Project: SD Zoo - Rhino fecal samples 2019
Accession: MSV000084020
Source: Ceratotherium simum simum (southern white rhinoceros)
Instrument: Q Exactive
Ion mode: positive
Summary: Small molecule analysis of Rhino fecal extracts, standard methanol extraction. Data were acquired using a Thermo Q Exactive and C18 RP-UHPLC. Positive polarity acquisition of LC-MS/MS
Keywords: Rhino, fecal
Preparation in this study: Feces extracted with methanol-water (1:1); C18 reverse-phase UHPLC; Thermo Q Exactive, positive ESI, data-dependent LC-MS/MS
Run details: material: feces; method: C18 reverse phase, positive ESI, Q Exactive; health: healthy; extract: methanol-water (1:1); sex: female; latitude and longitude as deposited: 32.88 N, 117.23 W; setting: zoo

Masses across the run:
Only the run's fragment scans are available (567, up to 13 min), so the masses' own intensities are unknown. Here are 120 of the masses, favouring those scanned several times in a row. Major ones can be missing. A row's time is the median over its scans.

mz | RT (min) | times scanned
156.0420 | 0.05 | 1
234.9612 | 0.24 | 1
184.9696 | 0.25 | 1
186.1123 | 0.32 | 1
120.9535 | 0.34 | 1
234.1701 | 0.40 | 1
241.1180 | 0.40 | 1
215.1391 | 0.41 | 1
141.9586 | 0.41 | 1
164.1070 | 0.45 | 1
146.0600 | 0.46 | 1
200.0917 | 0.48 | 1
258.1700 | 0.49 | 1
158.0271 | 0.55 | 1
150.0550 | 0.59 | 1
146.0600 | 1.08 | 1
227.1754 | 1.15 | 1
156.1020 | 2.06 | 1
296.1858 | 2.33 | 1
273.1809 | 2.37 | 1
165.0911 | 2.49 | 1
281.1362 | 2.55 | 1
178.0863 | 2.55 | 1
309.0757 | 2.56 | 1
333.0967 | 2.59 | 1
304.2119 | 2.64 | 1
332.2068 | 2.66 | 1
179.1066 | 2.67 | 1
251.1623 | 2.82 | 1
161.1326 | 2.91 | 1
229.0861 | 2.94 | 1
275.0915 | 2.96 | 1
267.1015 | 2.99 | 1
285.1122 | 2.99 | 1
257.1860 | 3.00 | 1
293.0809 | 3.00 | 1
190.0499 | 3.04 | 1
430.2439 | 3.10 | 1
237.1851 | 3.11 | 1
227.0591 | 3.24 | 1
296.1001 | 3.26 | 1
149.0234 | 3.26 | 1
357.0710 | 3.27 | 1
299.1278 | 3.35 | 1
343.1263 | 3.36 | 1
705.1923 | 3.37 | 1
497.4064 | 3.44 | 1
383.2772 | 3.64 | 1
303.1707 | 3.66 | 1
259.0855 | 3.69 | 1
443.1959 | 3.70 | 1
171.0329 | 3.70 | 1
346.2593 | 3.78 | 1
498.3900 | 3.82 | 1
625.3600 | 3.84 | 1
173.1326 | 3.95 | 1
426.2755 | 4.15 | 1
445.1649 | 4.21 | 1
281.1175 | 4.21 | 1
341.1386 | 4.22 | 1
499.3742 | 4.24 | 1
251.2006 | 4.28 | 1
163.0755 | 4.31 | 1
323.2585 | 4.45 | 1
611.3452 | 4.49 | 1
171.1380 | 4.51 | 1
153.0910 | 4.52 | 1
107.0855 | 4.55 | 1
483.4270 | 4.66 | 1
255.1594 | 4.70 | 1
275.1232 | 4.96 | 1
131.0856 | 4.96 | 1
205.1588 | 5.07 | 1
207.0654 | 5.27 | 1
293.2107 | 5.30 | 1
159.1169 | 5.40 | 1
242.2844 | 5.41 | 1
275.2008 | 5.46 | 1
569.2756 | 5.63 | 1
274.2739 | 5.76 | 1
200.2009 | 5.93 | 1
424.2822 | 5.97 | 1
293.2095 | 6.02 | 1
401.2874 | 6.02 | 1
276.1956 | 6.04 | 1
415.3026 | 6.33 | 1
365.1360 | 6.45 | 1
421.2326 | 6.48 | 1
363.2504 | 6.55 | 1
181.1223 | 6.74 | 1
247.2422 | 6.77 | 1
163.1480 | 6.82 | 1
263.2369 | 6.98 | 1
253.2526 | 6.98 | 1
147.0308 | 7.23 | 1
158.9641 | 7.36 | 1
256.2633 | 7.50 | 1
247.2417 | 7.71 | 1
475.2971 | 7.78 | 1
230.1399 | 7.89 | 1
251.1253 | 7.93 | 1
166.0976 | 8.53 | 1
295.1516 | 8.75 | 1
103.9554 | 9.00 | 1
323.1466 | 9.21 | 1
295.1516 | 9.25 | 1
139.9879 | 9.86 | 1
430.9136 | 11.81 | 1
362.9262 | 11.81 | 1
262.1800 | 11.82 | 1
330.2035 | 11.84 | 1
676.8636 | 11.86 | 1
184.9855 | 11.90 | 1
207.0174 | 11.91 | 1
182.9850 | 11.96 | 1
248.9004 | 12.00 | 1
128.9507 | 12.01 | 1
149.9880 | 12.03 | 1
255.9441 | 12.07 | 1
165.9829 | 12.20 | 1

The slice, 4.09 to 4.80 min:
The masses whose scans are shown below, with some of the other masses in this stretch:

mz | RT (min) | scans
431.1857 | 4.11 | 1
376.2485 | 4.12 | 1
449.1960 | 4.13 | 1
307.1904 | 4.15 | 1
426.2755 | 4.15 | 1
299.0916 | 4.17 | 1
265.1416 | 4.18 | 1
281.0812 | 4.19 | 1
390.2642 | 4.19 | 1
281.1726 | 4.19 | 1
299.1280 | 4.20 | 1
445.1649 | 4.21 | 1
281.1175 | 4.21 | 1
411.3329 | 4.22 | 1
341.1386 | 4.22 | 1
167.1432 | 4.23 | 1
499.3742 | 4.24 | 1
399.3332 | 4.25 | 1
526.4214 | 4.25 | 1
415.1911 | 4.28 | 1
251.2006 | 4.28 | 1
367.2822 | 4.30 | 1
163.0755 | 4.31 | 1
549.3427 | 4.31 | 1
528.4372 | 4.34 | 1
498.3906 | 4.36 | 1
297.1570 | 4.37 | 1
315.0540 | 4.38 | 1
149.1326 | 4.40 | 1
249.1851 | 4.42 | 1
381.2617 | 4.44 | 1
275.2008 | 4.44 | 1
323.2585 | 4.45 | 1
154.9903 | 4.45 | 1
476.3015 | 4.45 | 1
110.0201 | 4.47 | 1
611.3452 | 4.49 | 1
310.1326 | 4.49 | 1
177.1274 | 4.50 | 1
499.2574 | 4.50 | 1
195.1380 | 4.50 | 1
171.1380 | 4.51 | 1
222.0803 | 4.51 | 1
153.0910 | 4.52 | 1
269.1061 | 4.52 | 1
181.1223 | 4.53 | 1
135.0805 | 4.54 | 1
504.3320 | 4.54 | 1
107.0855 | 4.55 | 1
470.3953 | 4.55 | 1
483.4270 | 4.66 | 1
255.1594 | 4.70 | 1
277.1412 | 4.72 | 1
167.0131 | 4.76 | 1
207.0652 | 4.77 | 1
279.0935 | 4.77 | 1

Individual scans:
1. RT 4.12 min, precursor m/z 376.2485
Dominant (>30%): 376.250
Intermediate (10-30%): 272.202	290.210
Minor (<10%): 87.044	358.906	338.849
Ion formula probably C22H34NO4+. This scan alone may not settle the call.

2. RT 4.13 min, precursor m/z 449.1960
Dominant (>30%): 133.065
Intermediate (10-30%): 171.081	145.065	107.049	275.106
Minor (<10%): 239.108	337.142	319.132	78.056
Ion C27H29O6+, likely [M+H]+ of C27H28O6; structure open. Estimated probability 0.90.
Fragment ions:
  107.049: C7H7O+
  133.065: C9H9O+
  145.065: C10H9O+
  171.081: C12H11O+
  275.106: C19H15O2+

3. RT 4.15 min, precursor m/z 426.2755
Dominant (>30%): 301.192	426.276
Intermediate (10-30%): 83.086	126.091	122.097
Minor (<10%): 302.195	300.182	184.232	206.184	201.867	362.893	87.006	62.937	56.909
Ion formula probably C25H36N3O3+. Estimated probability 0.69.
Fragment ions:
  83.086: C6H11+
  122.097: C8H12N+
  126.091: C7H12NO+
  301.192: C18H25N2O2+
  426.276: C25H36N3O3+ (precursor)

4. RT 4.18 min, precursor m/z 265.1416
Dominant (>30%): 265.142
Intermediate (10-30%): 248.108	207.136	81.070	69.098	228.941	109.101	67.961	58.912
Ion formula probably C13H22NaO4+. This scan alone may not settle the call.

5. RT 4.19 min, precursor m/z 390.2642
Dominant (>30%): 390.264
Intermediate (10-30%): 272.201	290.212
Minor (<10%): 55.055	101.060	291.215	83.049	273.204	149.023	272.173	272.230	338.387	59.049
Composition C23H36NO4+; not identified further. This scan alone may not settle the call. Estimated probability 0.95.
Fragment ions:
  55.055: C4H7+
  59.049: C3H7O+
  83.049: C5H7O+
  101.060: C5H9O2+
  149.023: C8H5O3+
  272.201: C18H26NO+
  290.212: C18H28NO2+
  390.264: C23H36NO4+ (precursor)

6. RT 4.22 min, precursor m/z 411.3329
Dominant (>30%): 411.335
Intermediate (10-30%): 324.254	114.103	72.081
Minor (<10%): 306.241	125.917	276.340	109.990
Composition C22H43N4O3+; not identified further. This scan alone may not settle the call. Estimated probability 0.96.
Fragment ions:
  72.081: C4H10N+
  114.103: C5H12N3+
  306.241: C17H30N4O+•
  324.254: C19H34NO3+ (C3H9N3 lost)
  411.335: C22H43N4O3+ (precursor)

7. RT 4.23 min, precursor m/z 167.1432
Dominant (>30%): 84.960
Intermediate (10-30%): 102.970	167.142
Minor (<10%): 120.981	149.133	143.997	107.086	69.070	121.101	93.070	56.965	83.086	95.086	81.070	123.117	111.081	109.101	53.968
Composition C11H19O+; not identified further. Much of the strong signal is not assigned to this ion.

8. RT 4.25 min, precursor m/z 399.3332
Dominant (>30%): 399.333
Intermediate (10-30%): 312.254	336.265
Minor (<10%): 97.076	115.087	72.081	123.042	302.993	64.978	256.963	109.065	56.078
Ion C21H43N4O3+, likely [M+H]+ of C21H42N4O3; structure open. This scan alone may not settle the call. Estimated probability 0.83.
Fragment ions:
  72.081: C4H10N+
  97.076: C5H9N2+
  109.065: C7H9O+
  115.087: C5H11N2O+
  123.042: C5H5N3O+•
  312.254: C18H34NO3+ (C3H9N3 lost)
  336.265: C19H34N3O2+
  399.333: C21H43N4O3+ (precursor)

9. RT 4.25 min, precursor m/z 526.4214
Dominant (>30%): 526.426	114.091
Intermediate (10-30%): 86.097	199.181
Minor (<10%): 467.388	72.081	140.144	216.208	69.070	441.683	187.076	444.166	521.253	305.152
Ranked ion formulas (unconfirmed): C29H56N3O5+ 0.78. If right, neutral C29H55N3O5, [M+H]+. Assuming C29H56N3O5+: fragment formulas: 216.208 C11H26N3O+, 199.181 C11H23N2O+, 187.076 C12H11O2+, 140.144 C9H18N+, 114.091 C6H12NO+, 86.097 C5H12N+, 72.081 C4H10N+, 69.070 C5H9+.

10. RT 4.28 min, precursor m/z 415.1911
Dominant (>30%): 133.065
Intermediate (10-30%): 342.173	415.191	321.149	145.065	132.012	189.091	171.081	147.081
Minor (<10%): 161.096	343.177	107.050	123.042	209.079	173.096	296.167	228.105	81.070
Ion formula probably C27H27O4+. Another ion of the same compound would help confirm this. Estimated probability 0.66.
Fragment ions:
  81.070: C6H9+
  107.050: C7H7O+
  133.065: C9H9O+
  145.065: C10H9O+
  147.081: C10H11O+
  161.096: C11H13O+
  171.081: C12H11O+
  173.096: C12H13O+
  189.091: C12H13O2+
  321.149: C21H21O3+ (C6H6O lost)
  415.191: C27H27O4+ (precursor)

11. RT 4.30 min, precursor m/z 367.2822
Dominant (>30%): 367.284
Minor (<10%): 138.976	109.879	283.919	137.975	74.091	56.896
Ion formula probably C20H40NaO4+. This scan alone may not settle the call.

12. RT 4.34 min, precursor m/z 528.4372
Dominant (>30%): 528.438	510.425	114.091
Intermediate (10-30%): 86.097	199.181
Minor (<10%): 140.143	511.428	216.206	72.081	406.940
Ion C29H58N3O5+, likely [M+H]+ of C29H57N3O5; structure open. Estimated probability 0.75.
Fragment ions:
  72.081: C4H10N+
  86.097: C5H12N+
  114.091: C6H12NO+
  140.143: C9H18N+
  199.181: C11H23N2O+
  216.206: C11H26N3O+
  528.438: C29H58N3O5+ (precursor)

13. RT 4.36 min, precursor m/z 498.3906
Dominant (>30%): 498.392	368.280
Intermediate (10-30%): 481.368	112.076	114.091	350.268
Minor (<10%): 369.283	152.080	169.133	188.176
Ion C27H52N3O5+, likely [M+H]+ of C27H51N3O5; structure open. Estimated probability 0.79.
Fragment ions:
  112.076: C6H10NO+
  114.091: C6H12NO+
  169.133: C9H17N2O+
  188.176: C9H22N3O+
  350.268: C21H36NO3+
  368.280: C21H38NO4+
  498.392: C27H52N3O5+ (precursor)

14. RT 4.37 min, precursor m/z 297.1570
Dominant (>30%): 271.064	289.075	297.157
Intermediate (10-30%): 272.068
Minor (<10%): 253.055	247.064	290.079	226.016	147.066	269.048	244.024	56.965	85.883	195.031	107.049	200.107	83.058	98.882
Likely magnesium adduct ion: MgC9H27N3O4S+. Estimated probability 0.55.

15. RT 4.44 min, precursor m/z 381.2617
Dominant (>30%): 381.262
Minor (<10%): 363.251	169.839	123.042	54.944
Ion formula probably C20H38NaO5+. Estimated probability 0.65.
Fragment ions:
  123.042: C5H8NaO2+
  363.251: C20H36NaO4+ (H2O lost)
  381.262: C20H38NaO5+ (precursor)

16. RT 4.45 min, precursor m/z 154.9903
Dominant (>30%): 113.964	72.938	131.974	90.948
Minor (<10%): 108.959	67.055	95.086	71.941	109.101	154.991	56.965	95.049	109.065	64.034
Likely inorganic or metal-containing ion. Estimated probability 0.80.

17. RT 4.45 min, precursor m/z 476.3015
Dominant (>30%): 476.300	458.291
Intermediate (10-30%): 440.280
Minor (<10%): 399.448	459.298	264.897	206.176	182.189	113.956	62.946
Ion C27H42NO6+, likely [M+H]+ of C27H41NO6; structure open. Estimated probability 0.87.
Fragment ions:
  206.176: C10H24NO3+
  440.280: C27H38NO4+ (2 H2O lost)
  458.291: C27H40NO5+ (H2O lost)
  476.300: C27H42NO6+ (precursor)

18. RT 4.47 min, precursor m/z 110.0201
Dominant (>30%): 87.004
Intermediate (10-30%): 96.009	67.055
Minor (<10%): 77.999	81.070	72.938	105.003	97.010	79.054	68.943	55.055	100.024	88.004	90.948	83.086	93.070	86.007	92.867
No confident match or formula.

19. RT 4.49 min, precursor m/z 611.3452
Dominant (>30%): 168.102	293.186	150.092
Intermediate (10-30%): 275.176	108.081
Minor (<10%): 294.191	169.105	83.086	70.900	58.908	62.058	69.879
Ion formula probably C33H47N4O7+. This scan alone may not settle the call. Estimated probability 0.82.
Fragment ions:
  108.081: C7H10N+
  150.092: C9H12NO+
  168.102: C9H14NO2+
  275.176: C16H23N2O2+
  293.186: C16H25N2O3+

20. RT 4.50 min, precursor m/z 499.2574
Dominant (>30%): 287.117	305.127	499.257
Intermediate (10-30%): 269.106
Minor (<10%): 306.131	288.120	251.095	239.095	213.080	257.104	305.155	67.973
Ion formula probably C29H36N2NaO4+. Another ion of the same compound would help confirm this.

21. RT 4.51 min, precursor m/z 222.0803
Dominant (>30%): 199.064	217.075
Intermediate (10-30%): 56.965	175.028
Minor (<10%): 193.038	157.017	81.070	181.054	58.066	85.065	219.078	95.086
Likely calcium adduct ion: CaC10H16NO2+. Estimated probability 0.53.

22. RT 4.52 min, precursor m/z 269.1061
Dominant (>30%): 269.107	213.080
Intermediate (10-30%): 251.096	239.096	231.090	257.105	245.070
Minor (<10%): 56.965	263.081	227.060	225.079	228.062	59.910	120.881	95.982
Likely metal adduct ion. Estimated probability 0.94.

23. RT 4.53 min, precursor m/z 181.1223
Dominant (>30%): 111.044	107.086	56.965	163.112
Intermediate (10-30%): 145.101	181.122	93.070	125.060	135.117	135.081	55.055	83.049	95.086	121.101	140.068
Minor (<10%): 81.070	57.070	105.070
Ion C11H17O2+, likely [M+H]+ of C11H16O2; structure open. Estimated probability 0.84.
Fragment ions:
  55.055: C4H7+
  57.070: C4H9+
  81.070: C6H9+
  83.049: C5H7O+ (C6H10O lost)
  93.070: C7H9+ (C4H8O2 lost)
  95.086: C7H11+ (C4H6O2 lost)
  105.070: C8H9+ (C3H8O2 lost)
  107.086: C8H11+ (C3H6O2 lost)
  111.044: C6H7O2+ (C5H10 lost)
  121.101: C9H13+ (C2H4O2 lost)
  125.060: C7H9O2+ (C4H8 lost)
  135.081: C9H11O+ (C2H6O lost)
  135.117: C10H15+ (CH2O2 lost)
  145.101: C11H13+ (2 H2O lost)
  163.112: C11H15O+ (H2O lost)
  181.122: C11H17O2+ (precursor)

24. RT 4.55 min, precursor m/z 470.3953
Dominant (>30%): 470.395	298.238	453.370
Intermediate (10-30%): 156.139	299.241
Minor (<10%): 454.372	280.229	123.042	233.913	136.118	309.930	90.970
Ion formula probably C26H52N3O4+. Estimated probability 0.60.
Fragment ions:
  156.139: C9H18NO+
  298.238: C17H32NO3+
  453.370: C26H49N2O4+ (NH3 lost)
  470.395: C26H52N3O4+ (precursor)

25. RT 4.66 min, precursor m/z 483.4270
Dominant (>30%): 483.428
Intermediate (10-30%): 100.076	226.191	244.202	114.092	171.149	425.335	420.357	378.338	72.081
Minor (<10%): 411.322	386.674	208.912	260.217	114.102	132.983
Ion C27H55N4O3+, likely [M+H]+ of C27H54N4O3; structure open. This scan alone may not settle the call. Estimated probability 0.86.
Possible structures for C27H54N4O3 [M+H]+ (probability):
  N=C(N)NCCCCNC(=O)CCCCCCCCCCCCCCCCCCCCC(=O)O (in silico), p=0.12
  CN(C)C(=N)NCCCCNC(=O)CCCCCCCCCCCCCCCCCCC(=O)O (in silico), p=0.08
  none of these, p=0.80
Fragment ions:
  72.081: C4H10N+
  100.076: C5H10NO+
  114.092: C6H12NO+
  114.102: C5H12N3+
  171.149: C9H19N2O+
  226.191: C12H24N3O+
  244.202: C12H26N3O2+
  378.338: C24H44NO2+
  483.428: C27H55N4O3+ (precursor)

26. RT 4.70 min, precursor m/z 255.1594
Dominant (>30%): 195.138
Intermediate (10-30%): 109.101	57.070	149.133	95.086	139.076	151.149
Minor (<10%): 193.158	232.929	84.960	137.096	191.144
Ion C14H23O4+, likely [M+H]+ of C14H22O4; structure open. Estimated probability 0.88.
Fragment ions:
  57.070: C4H9+
  95.086: C7H11+
  109.101: C8H13+
  137.096: C9H13O+
  139.076: C8H11O2+
  149.133: C11H17+
  151.149: C11H19+
  191.144: C13H19O+ (CH2O2 + H2O lost)
  193.158: C13H21O+ (CH2O3 lost)
  195.138: C12H19O2+ (C2H4O2 lost)

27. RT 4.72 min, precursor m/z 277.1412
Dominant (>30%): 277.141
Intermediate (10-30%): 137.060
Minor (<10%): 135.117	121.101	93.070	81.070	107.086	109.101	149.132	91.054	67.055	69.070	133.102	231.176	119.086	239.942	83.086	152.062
Appears at about the same time as scan 26, and together they fit one molecule, C14H22O4, as [M+H]+ there and [M+Na]+ here. So this ion is probably C14H22NaO4+.
Fragment ions:
  67.055: C5H7+
  69.070: C5H9+
  81.070: C6H9+
  83.086: C6H11+
  91.054: C7H7+
  93.070: C7H9+
  107.086: C8H11+
  109.101: C8H13+
  119.086: C9H11+
  121.101: C9H13+
  133.102: C10H13+
  135.117: C10H15+
  137.060: C8H9O2+
  149.132: C11H17+
  277.141: C14H22NaO4+ (precursor)

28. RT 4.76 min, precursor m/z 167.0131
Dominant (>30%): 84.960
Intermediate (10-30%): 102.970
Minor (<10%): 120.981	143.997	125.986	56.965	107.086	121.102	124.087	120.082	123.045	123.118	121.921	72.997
Likely inorganic or metal-containing ion. Estimated probability 0.80.

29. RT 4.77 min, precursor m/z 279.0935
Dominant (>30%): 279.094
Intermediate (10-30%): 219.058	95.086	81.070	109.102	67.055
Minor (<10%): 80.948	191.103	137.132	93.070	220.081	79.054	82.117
Composition C18H16OP+; not identified further.

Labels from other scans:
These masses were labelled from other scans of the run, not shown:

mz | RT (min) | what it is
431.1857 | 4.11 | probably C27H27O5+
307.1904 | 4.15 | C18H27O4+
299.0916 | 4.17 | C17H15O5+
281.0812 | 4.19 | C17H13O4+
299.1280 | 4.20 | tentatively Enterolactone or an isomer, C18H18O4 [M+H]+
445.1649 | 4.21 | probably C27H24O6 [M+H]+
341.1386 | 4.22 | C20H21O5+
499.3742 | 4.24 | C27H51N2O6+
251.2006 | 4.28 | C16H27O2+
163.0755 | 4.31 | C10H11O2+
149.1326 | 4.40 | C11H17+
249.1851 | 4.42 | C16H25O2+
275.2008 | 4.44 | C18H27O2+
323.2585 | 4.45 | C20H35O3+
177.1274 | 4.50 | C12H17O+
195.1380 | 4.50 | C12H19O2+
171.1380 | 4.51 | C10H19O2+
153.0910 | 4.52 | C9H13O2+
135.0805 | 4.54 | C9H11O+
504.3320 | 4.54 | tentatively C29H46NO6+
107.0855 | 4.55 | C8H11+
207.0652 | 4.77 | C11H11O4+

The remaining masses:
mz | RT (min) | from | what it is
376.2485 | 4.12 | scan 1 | tentatively C22H34NO4+
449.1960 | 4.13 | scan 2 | probably C27H28O6 [M+H]+
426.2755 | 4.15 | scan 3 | tentatively C25H36N3O3+
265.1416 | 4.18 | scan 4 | tentatively C13H22NaO4+
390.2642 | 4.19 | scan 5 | probably C23H36NO4+
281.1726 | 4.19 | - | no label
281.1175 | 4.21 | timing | probably [M+H-H2O]+ of the molecule that gives 299.1280 (tentatively Enterolactone or an isomer)
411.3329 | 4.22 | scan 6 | probably C22H43N4O3+
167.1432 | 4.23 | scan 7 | probably C11H19O+ (the spectrum may be mixed)
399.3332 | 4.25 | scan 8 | probably C21H42N4O3 [M+H]+
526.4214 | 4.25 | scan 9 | no label
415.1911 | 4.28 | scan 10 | tentatively C27H27O4+
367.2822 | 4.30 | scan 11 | tentatively C20H40NaO4+
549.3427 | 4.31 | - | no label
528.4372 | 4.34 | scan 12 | probably C29H57N3O5 [M+H]+
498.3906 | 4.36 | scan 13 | probably C27H51N3O5 [M+H]+
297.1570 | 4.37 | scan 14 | probably a magnesium adduct ion
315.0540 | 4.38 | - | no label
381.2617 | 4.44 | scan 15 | tentatively C20H38NaO5+
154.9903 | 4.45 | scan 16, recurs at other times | probably an inorganic or metal-containing ion (perhaps background, or a peak's tail)
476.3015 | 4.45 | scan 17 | probably C27H41NO6 [M+H]+
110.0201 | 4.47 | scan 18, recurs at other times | no label (perhaps background, or a peak's tail)
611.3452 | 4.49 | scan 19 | tentatively C33H47N4O7+
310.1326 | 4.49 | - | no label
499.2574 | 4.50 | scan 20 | tentatively C29H36N2NaO4+
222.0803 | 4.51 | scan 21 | probably a calcium adduct ion
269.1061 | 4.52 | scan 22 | probably a metal adduct ion
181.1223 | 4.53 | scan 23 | probably C11H16O2 [M+H]+
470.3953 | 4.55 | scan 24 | tentatively C26H52N3O4+
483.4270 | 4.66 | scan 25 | probably C27H54N4O3 [M+H]+
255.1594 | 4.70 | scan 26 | probably C14H22O4 [M+H]+
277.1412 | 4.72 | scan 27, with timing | probably [M+Na]+ of the molecule that gives 255.1594 (C14H22O4)
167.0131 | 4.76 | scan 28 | probably an inorganic or metal-containing ion
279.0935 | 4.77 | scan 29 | probably C18H16OP+

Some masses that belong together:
- At 4.20 min, 2 masses probably come from one molecule, tentatively Enterolactone or an isomer (C18H18O4): 299.1280 [M+H]+ and 281.1175 [M+H-H2O]+.
- At 4.70 min, 2 masses probably come from one molecule, C14H22O4: 255.1594 [M+H]+ and 277.1412 [M+Na]+.